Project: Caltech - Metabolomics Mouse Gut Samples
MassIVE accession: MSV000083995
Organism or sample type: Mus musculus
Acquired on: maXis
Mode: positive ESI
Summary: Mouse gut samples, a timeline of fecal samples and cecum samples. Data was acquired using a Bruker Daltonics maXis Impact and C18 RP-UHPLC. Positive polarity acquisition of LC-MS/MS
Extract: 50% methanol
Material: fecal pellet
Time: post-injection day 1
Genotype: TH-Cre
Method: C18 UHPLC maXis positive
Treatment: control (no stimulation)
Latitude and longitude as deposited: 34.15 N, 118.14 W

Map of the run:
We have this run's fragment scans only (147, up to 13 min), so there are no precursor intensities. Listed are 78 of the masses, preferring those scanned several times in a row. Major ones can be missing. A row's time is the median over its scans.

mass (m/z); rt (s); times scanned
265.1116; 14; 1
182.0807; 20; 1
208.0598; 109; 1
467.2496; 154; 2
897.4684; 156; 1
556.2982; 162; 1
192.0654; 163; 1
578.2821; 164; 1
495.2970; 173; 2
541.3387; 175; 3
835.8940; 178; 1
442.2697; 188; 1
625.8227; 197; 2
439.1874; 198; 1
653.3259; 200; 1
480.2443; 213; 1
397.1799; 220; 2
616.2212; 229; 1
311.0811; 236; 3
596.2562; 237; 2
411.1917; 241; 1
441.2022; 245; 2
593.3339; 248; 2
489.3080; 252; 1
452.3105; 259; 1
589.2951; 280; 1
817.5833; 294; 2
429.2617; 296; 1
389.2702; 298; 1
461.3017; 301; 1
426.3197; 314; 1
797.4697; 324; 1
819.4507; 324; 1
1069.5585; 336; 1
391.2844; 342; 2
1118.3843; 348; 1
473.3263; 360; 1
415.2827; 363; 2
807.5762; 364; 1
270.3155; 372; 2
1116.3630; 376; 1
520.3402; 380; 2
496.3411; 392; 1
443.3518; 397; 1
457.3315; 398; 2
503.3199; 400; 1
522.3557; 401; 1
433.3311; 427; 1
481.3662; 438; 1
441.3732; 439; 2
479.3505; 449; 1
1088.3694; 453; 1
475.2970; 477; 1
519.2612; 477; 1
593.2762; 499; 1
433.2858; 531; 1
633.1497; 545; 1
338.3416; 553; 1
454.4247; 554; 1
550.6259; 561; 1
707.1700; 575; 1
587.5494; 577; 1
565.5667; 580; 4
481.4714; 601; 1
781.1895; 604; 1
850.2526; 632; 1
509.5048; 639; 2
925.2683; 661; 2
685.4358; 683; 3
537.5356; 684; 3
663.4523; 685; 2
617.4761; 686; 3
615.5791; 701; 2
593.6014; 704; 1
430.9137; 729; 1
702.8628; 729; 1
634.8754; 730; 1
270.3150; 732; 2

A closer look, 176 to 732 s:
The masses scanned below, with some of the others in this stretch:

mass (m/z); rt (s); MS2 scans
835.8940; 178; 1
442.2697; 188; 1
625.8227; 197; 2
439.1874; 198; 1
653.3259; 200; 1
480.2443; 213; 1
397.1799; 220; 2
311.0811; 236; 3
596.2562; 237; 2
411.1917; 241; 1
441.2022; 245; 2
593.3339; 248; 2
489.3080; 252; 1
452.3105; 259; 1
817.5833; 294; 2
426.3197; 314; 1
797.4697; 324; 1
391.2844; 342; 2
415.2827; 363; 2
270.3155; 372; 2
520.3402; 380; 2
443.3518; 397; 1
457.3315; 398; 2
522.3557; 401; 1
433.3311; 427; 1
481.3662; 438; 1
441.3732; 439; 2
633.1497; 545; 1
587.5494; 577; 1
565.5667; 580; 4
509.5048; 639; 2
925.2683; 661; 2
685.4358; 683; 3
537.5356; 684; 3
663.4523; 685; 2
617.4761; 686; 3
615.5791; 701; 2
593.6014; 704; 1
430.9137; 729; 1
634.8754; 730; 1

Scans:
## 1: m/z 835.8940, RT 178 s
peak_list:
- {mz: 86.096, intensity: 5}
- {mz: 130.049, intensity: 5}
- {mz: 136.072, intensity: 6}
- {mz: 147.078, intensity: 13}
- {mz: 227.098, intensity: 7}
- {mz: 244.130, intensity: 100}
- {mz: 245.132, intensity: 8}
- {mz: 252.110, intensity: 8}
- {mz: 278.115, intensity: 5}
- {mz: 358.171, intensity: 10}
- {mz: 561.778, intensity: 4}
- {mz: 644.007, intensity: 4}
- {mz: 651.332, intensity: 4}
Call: Fragments with one fitting formula: 130.049 C5H8NO3+, 86.096 C5H12N+.

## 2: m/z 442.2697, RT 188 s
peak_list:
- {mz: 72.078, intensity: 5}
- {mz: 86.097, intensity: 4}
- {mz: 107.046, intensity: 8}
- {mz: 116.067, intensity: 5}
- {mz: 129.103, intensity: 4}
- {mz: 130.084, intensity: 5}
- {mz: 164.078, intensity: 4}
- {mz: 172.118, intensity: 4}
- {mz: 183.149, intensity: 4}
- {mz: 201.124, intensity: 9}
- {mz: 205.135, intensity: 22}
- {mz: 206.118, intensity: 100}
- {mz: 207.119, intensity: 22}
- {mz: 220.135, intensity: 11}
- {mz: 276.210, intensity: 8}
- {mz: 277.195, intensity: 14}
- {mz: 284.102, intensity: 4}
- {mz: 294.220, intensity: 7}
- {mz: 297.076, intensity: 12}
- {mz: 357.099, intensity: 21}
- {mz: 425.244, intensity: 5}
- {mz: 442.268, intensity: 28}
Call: Ion formula C25H36N3O4+; adduct and structure open. This scan alone may not settle the call.

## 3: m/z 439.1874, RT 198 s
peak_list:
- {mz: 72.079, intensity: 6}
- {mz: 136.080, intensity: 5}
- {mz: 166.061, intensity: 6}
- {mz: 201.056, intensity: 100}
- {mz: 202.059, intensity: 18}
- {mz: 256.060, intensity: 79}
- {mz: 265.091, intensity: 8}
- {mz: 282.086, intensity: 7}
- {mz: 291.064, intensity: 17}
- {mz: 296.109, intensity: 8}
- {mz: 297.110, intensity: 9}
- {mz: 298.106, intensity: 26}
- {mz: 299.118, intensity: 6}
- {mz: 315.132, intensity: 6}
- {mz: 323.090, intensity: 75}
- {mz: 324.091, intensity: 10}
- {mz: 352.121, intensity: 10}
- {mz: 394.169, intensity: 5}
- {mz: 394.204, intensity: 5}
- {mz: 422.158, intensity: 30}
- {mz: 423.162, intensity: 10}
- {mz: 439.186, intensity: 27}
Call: Ion C24H27N2O6+, likely [M+H]+ of C24H26N2O6; structure open.
Annotated peaks: 256.060 = C14H10NO4+; 291.064 = C18H11O4+; 297.110 = C18H17O4+; 298.106 = C17H16NO4+; 315.132 = C17H19N2O4+; 323.090 = C19H15O5+; 422.158 = C24H24NO6+ loss of NH3; 439.186 = precursor

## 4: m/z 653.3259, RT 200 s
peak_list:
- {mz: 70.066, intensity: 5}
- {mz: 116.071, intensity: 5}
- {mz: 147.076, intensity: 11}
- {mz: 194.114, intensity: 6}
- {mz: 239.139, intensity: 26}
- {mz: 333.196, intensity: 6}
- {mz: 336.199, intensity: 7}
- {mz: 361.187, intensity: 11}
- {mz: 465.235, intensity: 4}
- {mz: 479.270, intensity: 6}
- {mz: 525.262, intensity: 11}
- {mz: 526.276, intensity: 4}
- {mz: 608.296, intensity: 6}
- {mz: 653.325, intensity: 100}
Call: Fragments with one fitting formula: 147.076 C5H11N2O3+, 116.071 C5H10NO2+.

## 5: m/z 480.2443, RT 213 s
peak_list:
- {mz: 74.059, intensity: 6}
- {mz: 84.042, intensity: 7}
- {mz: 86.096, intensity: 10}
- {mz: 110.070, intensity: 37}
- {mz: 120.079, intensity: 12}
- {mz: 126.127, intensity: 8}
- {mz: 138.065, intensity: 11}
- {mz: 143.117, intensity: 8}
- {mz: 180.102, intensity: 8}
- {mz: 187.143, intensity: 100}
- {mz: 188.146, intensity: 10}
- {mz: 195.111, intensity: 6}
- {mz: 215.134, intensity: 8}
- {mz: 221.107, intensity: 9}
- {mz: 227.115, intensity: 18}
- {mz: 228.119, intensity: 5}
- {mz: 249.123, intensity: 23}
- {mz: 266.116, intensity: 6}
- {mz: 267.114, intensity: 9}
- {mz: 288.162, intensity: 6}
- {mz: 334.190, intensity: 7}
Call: Fragments with one fitting formula: 143.117 C7H15N2O+, 126.127 C8H16N+, 110.070 C5H8N3+, 86.096 C5H12N+, 74.059 C3H8NO+.

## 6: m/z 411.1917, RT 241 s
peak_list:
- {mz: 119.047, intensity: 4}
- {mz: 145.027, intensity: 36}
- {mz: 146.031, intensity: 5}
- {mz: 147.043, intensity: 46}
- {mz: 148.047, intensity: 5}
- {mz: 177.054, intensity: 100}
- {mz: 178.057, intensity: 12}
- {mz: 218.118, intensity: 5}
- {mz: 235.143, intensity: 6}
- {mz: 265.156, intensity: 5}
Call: [M+H]+ of C23H26N2O5, probably COc1cc(C=CC(=O)NCCCCNC(=O)C=Cc2ccc(O)cc2)ccc1O.
Annotated peaks: 145.027 = C9H5O2+; 147.043 = C9H7O2+ coumaroyl acylium; 177.054 = C10H9O3+ feruloyl acylium; 235.143 = C13H19N2O2+ from *NCCCCNC(=O)C=Cc1ccc(O)cc1
Ranked candidates for C23H26N2O5 [M+H]+: 72% COc1cc(C=CC(=O)NCCCCNC(=O)C=Cc2ccc(O)cc2)ccc1O; 4% Coumaroyl feruloylputrescine, COc1cc(C=CC(=O)N(CCCCN)C(=O)C=Cc2ccc(O)cc2)ccc1O; 24% something else

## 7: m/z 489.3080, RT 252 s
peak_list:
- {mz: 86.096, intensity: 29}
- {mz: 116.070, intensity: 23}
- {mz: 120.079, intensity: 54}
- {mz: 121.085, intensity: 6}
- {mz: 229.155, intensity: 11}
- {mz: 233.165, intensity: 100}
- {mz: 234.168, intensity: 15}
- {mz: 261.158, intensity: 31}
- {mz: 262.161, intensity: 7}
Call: Ion formula C26H41N4O5+; adduct and structure open.
Annotated peaks: 86.096 = C5H12N+; 116.070 = C5H10NO2+; 120.079 = C8H10N+; 229.155 = C11H21N2O3+; 261.158 = C15H21N2O2+

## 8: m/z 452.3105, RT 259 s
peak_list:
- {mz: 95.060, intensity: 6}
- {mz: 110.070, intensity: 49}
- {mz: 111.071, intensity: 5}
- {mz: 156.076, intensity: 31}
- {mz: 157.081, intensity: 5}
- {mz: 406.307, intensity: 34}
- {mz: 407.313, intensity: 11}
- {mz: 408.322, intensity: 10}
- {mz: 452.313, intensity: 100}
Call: Fragments with one fitting formula: 156.076 C6H10N3O2+, 110.070 C5H8N3+, 95.060 C5H7N2+.

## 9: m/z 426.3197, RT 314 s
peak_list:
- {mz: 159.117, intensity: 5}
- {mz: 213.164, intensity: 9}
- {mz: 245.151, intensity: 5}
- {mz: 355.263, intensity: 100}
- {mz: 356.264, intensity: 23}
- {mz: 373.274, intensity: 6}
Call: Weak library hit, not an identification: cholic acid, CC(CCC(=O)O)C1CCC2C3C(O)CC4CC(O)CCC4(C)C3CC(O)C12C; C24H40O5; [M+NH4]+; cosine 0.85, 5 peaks.

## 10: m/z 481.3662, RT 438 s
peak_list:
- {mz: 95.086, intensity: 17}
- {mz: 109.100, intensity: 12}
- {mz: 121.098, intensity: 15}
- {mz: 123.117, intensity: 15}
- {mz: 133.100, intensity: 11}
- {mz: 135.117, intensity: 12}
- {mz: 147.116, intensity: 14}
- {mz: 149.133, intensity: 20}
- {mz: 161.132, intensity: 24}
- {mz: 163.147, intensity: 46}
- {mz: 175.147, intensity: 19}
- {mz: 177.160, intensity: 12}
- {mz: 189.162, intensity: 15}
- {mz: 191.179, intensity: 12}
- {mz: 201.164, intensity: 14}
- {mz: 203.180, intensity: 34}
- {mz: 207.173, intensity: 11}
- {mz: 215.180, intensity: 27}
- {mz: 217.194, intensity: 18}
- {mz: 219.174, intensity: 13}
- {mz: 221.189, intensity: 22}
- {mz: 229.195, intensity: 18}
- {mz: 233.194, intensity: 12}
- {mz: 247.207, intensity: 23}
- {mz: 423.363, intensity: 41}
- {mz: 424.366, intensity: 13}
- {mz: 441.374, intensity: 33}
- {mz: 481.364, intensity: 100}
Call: Ion C30H50NaO3+, likely [M+Na]+ of C30H50O3; structure open.
Annotated peaks: 95.086 = C7H11+; 109.100 = C8H13+; 123.117 = C9H15+; 133.100 = C10H13+; 135.117 = C10H15+; 147.116 = C11H15+; 149.133 = C11H17+; 161.132 = C12H17+; 163.147 = C12H19+; 175.147 = C13H19+; 191.179 = C14H23+; 207.173 = C14H23O+; 217.194 = C16H25+; 219.174 = C15H23O+; 221.189 = C15H25O+; 481.364 = precursor

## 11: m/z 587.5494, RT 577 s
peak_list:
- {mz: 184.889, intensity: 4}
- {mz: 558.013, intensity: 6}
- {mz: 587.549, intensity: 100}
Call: Ion formula C36H72N2NaO2+; adduct and structure open. Another ion of the same compound would help confirm this.

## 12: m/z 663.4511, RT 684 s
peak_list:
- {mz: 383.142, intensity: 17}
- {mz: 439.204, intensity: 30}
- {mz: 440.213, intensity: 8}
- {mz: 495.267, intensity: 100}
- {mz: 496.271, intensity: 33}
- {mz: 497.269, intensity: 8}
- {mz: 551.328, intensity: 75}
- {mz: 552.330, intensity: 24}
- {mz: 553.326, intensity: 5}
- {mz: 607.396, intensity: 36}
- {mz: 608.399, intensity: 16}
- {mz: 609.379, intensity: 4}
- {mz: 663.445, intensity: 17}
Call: Best ion formula, uncertain: C42H64O4P+. Another ion of the same compound would help confirm this.

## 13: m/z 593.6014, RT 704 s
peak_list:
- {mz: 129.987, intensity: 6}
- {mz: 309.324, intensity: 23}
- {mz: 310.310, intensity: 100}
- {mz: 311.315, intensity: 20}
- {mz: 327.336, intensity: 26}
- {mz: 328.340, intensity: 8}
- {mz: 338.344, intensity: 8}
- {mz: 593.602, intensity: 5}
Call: Likely CCCCCCCCCCCCCCCCCC(=O)NCCNC(=O)CCCCCCCCCCCCCCCCC or a close isomer (C38H76N2O2, [M+H]+).
Annotated peaks: 309.324 = C20H41N2+; 310.310 = C20H40NO+; 327.336 = C20H43N2O+; 593.602 = precursor

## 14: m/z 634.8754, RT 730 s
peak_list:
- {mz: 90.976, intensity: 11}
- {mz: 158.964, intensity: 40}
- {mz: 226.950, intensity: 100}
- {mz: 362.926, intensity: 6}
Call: Likely salt cluster ion.

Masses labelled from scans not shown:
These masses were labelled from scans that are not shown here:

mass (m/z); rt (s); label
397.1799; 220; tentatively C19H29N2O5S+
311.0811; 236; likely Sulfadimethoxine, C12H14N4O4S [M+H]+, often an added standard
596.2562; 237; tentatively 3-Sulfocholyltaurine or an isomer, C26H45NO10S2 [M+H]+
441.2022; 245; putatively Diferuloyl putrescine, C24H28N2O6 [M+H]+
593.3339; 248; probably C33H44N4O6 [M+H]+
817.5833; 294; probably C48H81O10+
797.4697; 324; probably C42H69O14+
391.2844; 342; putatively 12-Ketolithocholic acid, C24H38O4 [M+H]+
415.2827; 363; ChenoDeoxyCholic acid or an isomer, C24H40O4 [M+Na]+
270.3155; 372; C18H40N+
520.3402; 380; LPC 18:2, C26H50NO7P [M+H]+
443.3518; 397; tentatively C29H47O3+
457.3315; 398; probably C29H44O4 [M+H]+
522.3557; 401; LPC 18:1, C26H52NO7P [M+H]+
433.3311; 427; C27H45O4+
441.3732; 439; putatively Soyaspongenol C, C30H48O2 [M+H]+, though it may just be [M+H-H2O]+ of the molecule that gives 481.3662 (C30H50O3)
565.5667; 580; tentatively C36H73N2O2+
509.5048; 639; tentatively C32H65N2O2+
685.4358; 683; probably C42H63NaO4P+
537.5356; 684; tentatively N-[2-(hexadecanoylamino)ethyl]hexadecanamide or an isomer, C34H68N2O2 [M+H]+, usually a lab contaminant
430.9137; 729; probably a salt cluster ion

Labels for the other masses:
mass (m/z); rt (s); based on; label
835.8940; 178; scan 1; unknown
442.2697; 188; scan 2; probably C25H36N3O4+
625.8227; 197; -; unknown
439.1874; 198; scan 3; probably C24H26N2O6 [M+H]+
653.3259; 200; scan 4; unknown
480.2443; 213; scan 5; unknown
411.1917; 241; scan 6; likely COc1cc(C=CC(=O)NCCCCNC(=O)C=Cc2ccc(O)cc2)ccc1O, C23H26N2O5 [M+H]+
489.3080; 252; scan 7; C26H41N4O5+
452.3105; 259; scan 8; unknown
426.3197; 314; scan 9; unknown
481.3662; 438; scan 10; probably C30H50O3 [M+Na]+
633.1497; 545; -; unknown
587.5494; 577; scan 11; probably C36H72N2NaO2+
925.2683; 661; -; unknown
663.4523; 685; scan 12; tentatively C42H64O4P+
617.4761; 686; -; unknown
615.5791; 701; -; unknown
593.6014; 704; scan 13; likely CCCCCCCCCCCCCCCCCC(=O)NCCNC(=O)CCCCCCCCCCCCCCCCC or an isomer, C38H76N2O2 [M+H]+, usually a lab contaminant
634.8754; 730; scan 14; probably a salt cluster ion